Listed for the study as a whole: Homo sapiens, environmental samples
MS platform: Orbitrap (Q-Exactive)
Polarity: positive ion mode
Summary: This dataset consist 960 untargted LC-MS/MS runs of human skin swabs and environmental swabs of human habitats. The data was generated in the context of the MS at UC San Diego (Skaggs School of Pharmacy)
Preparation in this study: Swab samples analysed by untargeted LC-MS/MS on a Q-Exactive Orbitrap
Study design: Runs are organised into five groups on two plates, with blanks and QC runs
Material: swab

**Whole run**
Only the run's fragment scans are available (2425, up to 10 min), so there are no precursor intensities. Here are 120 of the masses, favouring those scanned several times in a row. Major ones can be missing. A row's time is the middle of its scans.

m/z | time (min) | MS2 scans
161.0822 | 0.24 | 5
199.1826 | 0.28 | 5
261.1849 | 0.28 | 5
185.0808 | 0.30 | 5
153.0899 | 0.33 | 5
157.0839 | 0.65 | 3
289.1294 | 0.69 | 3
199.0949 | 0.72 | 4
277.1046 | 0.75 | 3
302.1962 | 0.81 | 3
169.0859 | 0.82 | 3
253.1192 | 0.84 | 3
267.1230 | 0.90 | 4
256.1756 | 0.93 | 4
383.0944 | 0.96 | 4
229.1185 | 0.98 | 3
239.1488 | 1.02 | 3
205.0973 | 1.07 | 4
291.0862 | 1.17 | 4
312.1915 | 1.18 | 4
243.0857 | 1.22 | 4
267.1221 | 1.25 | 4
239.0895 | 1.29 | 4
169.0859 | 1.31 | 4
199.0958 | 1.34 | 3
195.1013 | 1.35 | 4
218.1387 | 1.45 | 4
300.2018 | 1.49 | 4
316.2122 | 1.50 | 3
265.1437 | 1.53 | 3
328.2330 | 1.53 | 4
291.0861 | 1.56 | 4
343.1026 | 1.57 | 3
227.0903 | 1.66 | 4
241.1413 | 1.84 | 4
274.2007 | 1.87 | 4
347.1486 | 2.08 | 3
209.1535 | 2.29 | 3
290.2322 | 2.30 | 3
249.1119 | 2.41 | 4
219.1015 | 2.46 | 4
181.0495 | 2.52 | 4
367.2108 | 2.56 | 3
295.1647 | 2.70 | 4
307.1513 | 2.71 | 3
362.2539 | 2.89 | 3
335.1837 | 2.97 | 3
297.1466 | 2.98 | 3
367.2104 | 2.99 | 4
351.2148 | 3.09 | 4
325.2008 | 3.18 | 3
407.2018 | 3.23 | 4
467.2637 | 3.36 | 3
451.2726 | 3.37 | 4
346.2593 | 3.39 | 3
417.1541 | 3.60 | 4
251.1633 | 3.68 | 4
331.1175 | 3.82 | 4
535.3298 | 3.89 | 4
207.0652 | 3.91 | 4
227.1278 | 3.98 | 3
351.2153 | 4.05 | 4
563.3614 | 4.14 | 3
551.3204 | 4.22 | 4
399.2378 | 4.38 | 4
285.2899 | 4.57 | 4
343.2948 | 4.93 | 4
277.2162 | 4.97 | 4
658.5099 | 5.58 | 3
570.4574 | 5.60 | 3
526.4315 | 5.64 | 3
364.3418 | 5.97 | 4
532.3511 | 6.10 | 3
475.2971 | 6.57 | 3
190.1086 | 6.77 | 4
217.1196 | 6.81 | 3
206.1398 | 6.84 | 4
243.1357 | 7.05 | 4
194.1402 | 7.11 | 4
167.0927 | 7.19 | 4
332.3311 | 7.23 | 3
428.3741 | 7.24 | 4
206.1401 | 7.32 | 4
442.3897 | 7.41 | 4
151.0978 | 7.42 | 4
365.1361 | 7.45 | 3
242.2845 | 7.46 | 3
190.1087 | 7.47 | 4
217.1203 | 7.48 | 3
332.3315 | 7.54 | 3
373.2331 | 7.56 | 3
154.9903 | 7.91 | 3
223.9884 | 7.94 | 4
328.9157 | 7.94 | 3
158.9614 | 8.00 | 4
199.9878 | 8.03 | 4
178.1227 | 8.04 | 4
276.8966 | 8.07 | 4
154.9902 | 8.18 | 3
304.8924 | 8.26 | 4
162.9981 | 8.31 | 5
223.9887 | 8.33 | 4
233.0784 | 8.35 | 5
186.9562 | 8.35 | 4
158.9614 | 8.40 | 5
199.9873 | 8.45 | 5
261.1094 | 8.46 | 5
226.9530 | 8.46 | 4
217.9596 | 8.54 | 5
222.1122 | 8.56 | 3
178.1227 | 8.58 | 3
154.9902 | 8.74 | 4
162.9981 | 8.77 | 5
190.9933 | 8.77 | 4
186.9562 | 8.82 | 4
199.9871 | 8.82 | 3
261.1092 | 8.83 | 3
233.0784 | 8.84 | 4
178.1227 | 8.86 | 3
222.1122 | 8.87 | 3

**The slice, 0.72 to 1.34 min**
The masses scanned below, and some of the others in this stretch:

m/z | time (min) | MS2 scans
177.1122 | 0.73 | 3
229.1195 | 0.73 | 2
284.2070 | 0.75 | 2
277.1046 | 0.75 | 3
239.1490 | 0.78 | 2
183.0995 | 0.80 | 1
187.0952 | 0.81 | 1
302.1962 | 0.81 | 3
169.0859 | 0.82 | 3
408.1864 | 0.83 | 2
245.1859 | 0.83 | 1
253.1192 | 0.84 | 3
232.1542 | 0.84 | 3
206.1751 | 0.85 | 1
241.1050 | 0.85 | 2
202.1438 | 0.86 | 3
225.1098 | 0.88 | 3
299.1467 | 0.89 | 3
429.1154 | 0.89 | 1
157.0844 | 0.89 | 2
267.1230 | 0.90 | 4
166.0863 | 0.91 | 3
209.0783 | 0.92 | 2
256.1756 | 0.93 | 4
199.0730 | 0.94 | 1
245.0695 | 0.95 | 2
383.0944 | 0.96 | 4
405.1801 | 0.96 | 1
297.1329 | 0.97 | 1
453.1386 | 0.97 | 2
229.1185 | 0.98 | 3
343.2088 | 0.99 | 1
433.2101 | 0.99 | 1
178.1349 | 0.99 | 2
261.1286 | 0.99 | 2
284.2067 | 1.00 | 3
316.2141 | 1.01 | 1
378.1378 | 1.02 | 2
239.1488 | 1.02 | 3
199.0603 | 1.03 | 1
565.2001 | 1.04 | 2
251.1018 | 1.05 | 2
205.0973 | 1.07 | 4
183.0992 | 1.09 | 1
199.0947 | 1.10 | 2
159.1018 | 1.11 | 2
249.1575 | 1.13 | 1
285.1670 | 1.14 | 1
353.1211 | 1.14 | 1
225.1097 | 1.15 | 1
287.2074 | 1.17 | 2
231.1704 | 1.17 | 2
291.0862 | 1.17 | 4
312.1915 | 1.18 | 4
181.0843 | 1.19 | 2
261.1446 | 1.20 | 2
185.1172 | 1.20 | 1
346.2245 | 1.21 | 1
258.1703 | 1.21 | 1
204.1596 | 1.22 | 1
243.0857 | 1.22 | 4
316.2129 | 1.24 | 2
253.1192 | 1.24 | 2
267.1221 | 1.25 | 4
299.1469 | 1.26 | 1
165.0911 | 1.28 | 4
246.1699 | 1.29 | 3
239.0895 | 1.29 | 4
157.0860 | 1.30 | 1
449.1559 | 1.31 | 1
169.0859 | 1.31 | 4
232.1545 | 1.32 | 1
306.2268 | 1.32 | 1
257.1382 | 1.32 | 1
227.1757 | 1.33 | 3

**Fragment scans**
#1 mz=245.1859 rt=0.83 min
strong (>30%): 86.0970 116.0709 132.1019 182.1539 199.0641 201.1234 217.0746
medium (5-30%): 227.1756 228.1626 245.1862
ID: Ion C12H25N2O3+, likely [M+H]+ of C12H24N2O3; structure open. Estimated probability 0.79.
Peak assignments: 245.1862 = precursor; 227.1756 = C12H23N2O2+; 201.1234 = C9H17N2O3+; 182.1539 = C11H20NO+; 132.1019 = C6H14NO2+; 116.0709 = C5H10NO2+; 86.0970 = C5H12N+

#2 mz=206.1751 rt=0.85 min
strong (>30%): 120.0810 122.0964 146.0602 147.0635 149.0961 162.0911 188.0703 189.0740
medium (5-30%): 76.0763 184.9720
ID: Best ion formula, uncertain: C10H24NO3+. This scan alone may not settle the call. Much of the strong signal is not assigned to this ion.

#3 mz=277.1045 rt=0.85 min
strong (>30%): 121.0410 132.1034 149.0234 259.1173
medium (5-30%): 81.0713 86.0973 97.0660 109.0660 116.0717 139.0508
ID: Fragments with one fitting formula: 139.0508 C6H7N2O2+.

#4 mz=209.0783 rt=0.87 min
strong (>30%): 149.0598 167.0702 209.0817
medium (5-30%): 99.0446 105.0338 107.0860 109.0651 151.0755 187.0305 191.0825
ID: Fragments with one fitting formula: 109.0651 C7H9O+, 107.0860 C8H11+, 99.0446 C5H7O2+.

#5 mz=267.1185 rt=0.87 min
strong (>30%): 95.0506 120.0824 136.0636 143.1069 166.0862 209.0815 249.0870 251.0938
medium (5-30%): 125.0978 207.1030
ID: No annotation.

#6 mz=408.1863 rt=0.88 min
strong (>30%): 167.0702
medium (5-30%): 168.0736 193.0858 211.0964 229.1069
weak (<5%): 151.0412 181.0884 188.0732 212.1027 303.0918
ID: Tentatively COc1cc(CC(O)CO)cc(OC)c1OC1OC(CO)C(O)C(O)C1O or a related isomer (C17H26O10, [M+NH4]+). Estimated probability 0.53.
Peak assignments: 229.1069 = C11H17O5+; 211.0964 = C11H15O4+; 193.0858 = C11H13O3+; 167.0702 = C9H11O3+

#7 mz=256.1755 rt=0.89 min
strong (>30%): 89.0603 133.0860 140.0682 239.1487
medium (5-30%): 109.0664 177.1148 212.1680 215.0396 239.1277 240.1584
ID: Best ion formula, uncertain: C10H26NO6+. This scan alone may not settle the call. Estimated probability 0.82.
Peak assignments: 239.1487 = C10H23O6+; 133.0860 = C6H13O3+; 89.0603 = C4H9O2+
Chance of each structure for C10H22O6 [M+NH4]+: pentaethylene glycol, OCCOCCOCCOCCOCCO (14%); something else (86%)

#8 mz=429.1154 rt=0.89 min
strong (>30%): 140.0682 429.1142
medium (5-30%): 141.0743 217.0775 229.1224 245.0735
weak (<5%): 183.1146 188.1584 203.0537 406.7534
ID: Appears at about the same time as scan 6, and the two masses fit one molecule, C17H26O10, as [M+NH4]+ there and [M+K]+ here. That would make the ion C17H26KO10+.

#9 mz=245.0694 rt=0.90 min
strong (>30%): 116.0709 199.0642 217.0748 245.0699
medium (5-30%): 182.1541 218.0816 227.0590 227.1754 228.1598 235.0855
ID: Likely metal adduct ion. This scan alone may not settle the call. Estimated probability 0.83.

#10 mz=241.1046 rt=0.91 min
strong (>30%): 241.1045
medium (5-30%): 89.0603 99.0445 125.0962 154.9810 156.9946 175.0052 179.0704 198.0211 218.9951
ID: Fragments with one fitting formula: 99.0445 C5H7O2+, 89.0603 C4H9O2+.

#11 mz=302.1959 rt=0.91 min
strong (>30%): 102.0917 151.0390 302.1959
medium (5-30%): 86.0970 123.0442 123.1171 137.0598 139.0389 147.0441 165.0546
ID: Likely CC1(C)CC(OC(=O)CCC(=O)O)CC(C)(C)N1CCO (C15H27NO5, [M+H]+). Estimated probability 0.70.
Peak assignments: 302.1959 = precursor; 165.0546 = C9H9O3+; 151.0390 = C8H7O3+; 147.0441 = C9H7O2+; 139.0389 = C7H7O3+; 137.0598 = C8H9O2+; 123.1171 = C9H15+; 123.0442 = C7H7O2+; 102.0917 = C5H12NO+; 86.0970 = C5H12N+
Chance of each structure for C15H27NO5 [M+H]+: CC1(C)CC(OC(=O)CCC(=O)O)CC(C)(C)N1CCO (70%); something else (30%)

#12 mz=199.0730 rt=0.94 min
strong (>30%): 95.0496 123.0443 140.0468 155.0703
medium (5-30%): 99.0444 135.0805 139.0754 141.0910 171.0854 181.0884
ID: Composition C11H12NaO2+; not identified further. Another ion of the same compound would help confirm this. Much of the strong signal is not assigned to this ion.

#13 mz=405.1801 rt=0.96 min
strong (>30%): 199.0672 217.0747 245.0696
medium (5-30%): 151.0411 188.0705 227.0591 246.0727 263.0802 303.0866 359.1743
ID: Ranked ion formulas (unconfirmed): C16H29N4O6S+, score 0.34. Precursor loses CH2O2 to 359.1743.

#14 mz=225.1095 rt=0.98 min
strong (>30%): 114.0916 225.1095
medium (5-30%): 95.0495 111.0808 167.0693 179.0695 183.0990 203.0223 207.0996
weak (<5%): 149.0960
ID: Best ion formula, uncertain: C10H18NaO4+.

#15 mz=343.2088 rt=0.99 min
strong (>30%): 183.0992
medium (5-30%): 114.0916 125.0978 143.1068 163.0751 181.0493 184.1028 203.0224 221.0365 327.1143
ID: Best ion formula, uncertain: C16H32NaO6+. Estimated probability 0.85.
Peak assignments: 183.0992 = C8H16NaO3+; 163.0751 = C10H11O2+; 143.1068 = C8H15O2+

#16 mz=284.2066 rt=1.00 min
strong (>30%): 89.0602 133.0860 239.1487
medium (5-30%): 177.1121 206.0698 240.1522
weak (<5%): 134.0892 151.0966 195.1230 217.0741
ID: Tentatively 3,6,9,12,15-Pentaoxaheptadecan-1-ol, CCOCCOCCOCCOCCOCCO (C12H26O6, [M+NH4]+). Estimated probability 0.54.
Peak assignments: 239.1487 = C10H23O6+; 195.1230 = C8H19O5+; 151.0966 = C6H15O4+; 133.0860 = C6H13O3+; 89.0602 = C4H9O2+
Chance of each structure for C12H26O6 [M+NH4]+: 3,6,9,12,15-Pentaoxaheptadecan-1-ol, CCOCCOCCOCCOCCOCCO (54%); something else (46%)

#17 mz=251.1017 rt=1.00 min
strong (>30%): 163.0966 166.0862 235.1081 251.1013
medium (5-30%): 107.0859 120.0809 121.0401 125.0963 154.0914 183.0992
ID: Ranked ion formulas (unconfirmed): C12H15N2O4+, score 0.17. Fragments with one fitting formula: 120.0809 C8H10N+, 107.0859 C8H11+.

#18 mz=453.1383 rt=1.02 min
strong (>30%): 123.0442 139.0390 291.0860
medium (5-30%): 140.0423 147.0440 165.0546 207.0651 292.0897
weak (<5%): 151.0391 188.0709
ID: Tentatively Catechin 7-O-glucopyranoside, OCC1OC(Oc2cc(O)c3c(c2)OC(c2ccc(O)c(O)c2)C(O)C3)C(O)C(O)C1O or a related isomer (C21H24O11, [M+H]+). Estimated probability 0.50. Likely class: Flavonoids.
Peak assignments: 291.0860 = C15H15O6+; 207.0651 = C11H11O4+; 165.0546 = C9H9O3+; 151.0391 = C8H7O3+; 147.0440 = C9H7O2+; 139.0390 = C7H7O3+; 123.0442 = C7H7O2+

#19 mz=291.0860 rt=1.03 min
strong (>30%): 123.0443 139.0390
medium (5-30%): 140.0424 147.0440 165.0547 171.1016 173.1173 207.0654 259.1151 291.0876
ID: Tentatively epicatechin, Oc1cc(O)c2c(c1)OC(c1ccc(O)c(O)c1)C(O)C2 (C15H14O6, [M+H]+). Estimated probability 0.60.
Peak assignments: 291.0876 = precursor; 207.0654 = C11H11O4+; 165.0547 = C9H9O3+; 147.0440 = C9H7O2+; 139.0390 = C7H7O3+; 123.0443 = C7H7O2+
Chance of each structure for C15H14O6 [M+H]+: epicatechin, Oc1cc(O)c2c(c1)OC(c1ccc(O)c(O)c1)C(O)C2 (60%); Oc1cc(O)c(CC2OC2c2ccc(O)c(O)c2)c(O)c1 (3%); 2-(2,3-dihydroxyphenyl)-3,4-dihydro-2H-chromene-3,5,7-triol, Oc1cc(O)c2c(c1)OC(c1cccc(O)c1O)C(O)C2 (3%); something else (34%)

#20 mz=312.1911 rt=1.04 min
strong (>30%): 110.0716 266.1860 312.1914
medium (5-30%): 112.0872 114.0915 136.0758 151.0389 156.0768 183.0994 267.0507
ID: Ion C15H26N3O4+, likely [M+H]+ of C15H25N3O4; structure open. Estimated probability 0.77. Likely class: Carboxylic acids and derivatives.
Peak assignments: 312.1914 = precursor; 266.1860 = C14H24N3O2+; 183.0994 = C8H13N3O2+•; 156.0768 = C6H10N3O2+; 151.0389 = C8H7O3+; 136.0758 = C8H10NO+; 114.0915 = C6H12NO+; 112.0872 = C5H10N3+; 110.0716 = C5H8N3+

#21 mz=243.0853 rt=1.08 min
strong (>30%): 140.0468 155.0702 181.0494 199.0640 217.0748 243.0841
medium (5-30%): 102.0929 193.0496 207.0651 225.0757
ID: Precursor loses H2O to 225.0757, 2 H2O to 207.0651. Fragments with one fitting formula: 155.0702 C8H11O3+.

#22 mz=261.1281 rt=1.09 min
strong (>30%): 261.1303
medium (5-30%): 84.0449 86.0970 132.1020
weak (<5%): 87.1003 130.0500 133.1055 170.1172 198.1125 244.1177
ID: Fragments with one fitting formula: 132.1020 C6H14NO2+, 130.0500 C5H8NO3+, 86.0970 C5H12N+, 84.0449 C4H6NO+.

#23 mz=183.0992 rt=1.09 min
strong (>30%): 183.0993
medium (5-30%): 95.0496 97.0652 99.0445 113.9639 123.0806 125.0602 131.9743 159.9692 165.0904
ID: Fragments with one fitting formula: 125.0602 C7H9O2+.

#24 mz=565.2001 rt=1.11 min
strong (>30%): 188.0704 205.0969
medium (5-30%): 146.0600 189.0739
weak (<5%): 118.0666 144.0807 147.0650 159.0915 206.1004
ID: Ranked ion formulas (unconfirmed): C30H33N2O7S+, score 0.26.

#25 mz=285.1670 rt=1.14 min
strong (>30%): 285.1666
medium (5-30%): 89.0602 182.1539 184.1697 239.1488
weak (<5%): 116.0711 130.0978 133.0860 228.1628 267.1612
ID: Fragments with one fitting formula: 133.0860 C6H13O3+, 130.0978 C5H12N3O+, 89.0602 C4H9O2+.

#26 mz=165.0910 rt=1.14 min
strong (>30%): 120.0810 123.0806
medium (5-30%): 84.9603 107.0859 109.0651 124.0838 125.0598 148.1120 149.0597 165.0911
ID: Fragments with one fitting formula: 125.0598 C7H9O2+, 120.0810 C8H10N+, 109.0651 C7H9O+, 107.0859 C8H11+.

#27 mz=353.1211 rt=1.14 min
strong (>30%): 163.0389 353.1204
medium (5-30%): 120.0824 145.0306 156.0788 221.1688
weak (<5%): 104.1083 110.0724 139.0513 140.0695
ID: Best ion formula, uncertain: C15H22NaO8+. This scan alone may not settle the call. Estimated probability 0.72.
Peak assignments: 353.1204 = precursor; 163.0389 = C9H7O3+

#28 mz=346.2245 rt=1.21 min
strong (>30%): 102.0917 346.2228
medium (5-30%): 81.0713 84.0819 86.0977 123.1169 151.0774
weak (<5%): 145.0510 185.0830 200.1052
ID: Fragments with one fitting formula: 123.1169 C9H15+, 102.0917 C5H12NO+.

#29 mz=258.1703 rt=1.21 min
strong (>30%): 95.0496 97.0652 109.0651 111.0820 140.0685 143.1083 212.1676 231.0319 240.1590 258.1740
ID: Precursor loses H2O to 240.1590. Fragments with one fitting formula: 109.0651 C7H9O+, 97.0652 C6H9O+, 95.0496 C6H7O+.

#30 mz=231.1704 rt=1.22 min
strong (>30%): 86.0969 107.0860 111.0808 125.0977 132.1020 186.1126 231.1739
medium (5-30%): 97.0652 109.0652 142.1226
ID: Ranked ion formulas (unconfirmed): C11H23N2O3+, score 0.78. The first would be C11H22N2O3 as [M+H]+. Under C11H23N2O3+: assigned ions: 186.1126 C9H16NO3+, 142.1226 C8H16NO+, 132.1020 C6H14NO2+, 111.0808 C7H11O+, 109.0652 C7H9O+, 107.0860 C8H11+, 97.0652 C6H9O+, 86.0969 C5H12N+. Precursor loses C2H7N to 186.1126.

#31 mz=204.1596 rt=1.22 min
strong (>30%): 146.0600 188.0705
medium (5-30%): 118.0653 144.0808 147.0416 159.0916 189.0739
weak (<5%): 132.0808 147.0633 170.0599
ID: Best ion formula, uncertain: C10H22NO3+. This scan alone may not settle the call. Much of the strong signal is not assigned to this ion.

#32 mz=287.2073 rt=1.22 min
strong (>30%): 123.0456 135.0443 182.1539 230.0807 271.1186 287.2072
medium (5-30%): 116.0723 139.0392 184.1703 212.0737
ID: Unassigned.

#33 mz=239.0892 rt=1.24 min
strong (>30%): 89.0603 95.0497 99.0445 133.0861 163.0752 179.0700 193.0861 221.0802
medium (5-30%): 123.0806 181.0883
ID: Ranked ion formulas (unconfirmed): C10H16NaO5+, score 0.20. Fragments with one fitting formula: 133.0861 C6H13O3+, 99.0445 C5H7O2+, 95.0497 C6H7O+, 89.0603 C4H9O2+.

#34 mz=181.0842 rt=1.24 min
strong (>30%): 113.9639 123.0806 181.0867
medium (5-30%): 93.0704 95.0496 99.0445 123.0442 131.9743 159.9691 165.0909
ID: Fragments with one fitting formula: 123.0442 C7H7O2+, 99.0445 C5H7O2+.

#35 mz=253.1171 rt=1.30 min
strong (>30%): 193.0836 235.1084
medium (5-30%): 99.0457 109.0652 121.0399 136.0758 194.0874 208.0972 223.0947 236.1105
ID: Best ion formula, uncertain: C12H17N2O4+. This scan alone may not settle the call.

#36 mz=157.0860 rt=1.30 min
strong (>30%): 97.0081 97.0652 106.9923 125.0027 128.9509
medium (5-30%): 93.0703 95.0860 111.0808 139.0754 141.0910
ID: Ion C8H13O3+, likely [M+H]+ of C8H12O3; structure open. Much of the strong signal is not assigned to this ion.

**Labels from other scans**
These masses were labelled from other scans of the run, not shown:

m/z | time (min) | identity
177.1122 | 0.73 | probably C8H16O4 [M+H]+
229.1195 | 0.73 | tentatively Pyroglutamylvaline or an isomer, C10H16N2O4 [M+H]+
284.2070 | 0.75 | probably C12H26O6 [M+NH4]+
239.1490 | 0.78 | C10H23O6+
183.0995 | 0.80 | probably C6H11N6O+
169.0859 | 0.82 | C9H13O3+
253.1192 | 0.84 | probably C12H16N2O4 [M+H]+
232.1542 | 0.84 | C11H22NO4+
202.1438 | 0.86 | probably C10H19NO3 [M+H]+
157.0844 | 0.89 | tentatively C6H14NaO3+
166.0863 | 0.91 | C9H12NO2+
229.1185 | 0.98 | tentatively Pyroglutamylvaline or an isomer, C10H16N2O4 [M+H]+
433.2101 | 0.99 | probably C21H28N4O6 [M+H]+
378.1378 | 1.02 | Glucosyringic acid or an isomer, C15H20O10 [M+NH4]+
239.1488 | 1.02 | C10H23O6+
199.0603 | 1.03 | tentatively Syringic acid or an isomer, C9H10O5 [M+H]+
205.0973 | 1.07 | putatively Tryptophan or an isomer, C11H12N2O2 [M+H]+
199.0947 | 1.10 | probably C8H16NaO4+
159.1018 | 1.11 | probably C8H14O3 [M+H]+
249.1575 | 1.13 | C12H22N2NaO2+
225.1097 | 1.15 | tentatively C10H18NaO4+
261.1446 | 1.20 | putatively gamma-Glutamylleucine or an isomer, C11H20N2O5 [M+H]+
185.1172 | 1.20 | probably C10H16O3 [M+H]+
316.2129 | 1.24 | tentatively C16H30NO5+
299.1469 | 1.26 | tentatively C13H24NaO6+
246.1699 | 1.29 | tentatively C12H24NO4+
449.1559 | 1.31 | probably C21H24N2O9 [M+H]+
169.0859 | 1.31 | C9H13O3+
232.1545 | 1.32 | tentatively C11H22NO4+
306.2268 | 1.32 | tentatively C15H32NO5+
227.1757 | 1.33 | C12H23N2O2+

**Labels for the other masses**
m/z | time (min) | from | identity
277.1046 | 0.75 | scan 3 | no label
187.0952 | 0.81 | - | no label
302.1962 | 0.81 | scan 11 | likely CC1(C)CC(OC(=O)CCC(=O)O)CC(C)(C)N1CCO, C15H27NO5 [M+H]+, usually a lab contaminant
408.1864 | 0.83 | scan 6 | tentatively COc1cc(CC(O)CO)cc(OC)c1OC1OC(CO)C(O)C(O)C1O or an isomer, C17H26O10 [M+NH4]+
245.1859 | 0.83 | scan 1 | probably C12H24N2O3 [M+H]+
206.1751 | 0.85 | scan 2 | tentatively C10H24NO3+ (the spectrum may be mixed)
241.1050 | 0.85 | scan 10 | no label
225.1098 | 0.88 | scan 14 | tentatively C10H18NaO4+
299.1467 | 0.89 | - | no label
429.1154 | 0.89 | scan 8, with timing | probably [M+K]+ of the molecule that gives 408.1864 (tentatively COc1cc(CC(O)CO)cc(OC)c1OC1OC(CO)C(O)C(O)C1O or an isomer)
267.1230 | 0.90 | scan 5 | no label
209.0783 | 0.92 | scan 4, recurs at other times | no label (perhaps background, or a peak's tail)
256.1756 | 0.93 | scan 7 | tentatively C10H26NO6+
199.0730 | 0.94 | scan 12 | probably C11H12NaO2+ (the spectrum may be mixed)
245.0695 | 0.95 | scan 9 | probably a metal adduct ion
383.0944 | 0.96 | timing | probably [M+Na]+ of the molecule that gives 378.1378 (Glucosyringic acid or an isomer)
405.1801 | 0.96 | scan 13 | no label
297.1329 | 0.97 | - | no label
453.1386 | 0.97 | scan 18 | tentatively Catechin 7-O-glucopyranoside or an isomer, C21H24O11 [M+H]+
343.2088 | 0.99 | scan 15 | tentatively C16H32NaO6+
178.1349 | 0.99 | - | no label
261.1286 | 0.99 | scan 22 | no label
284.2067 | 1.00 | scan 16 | tentatively 3,6,9,12,15-Pentaoxaheptadecan-1-ol, C12H26O6 [M+NH4]+, usually a lab contaminant
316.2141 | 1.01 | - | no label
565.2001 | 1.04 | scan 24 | no label
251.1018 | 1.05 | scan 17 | no label
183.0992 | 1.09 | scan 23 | no label
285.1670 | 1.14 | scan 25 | no label
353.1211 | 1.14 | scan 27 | tentatively C15H22NaO8+
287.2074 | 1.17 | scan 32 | no label
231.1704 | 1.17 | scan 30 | no label
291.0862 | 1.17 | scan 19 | tentatively epicatechin, C15H14O6 [M+H]+
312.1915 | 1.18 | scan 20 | probably C15H25N3O4 [M+H]+
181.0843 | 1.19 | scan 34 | no label
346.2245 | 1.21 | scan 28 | no label
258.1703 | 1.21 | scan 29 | no label
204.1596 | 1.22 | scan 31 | tentatively C10H22NO3+ (the spectrum may be mixed)
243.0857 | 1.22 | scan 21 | no label
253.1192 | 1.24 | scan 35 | tentatively C12H17N2O4+
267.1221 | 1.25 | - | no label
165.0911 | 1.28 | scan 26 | no label
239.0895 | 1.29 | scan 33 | no label
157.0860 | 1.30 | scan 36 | probably C8H12O3 [M+H]+ (the spectrum may be mixed)
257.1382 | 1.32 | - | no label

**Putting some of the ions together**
- At 0.83 min, 2 masses probably come from one molecule, tentatively COc1cc(CC(O)CO)cc(OC)c1OC1OC(CO)C(O)C(O)C1O or an isomer (C17H26O10): 408.1864 [M+NH4]+ and 429.1154 [M+K]+.
- At 1.02 min, 2 masses probably come from one molecule, Glucosyringic acid or an isomer (C15H20O10): 378.1378 [M+NH4]+ and 383.0944 [M+Na]+.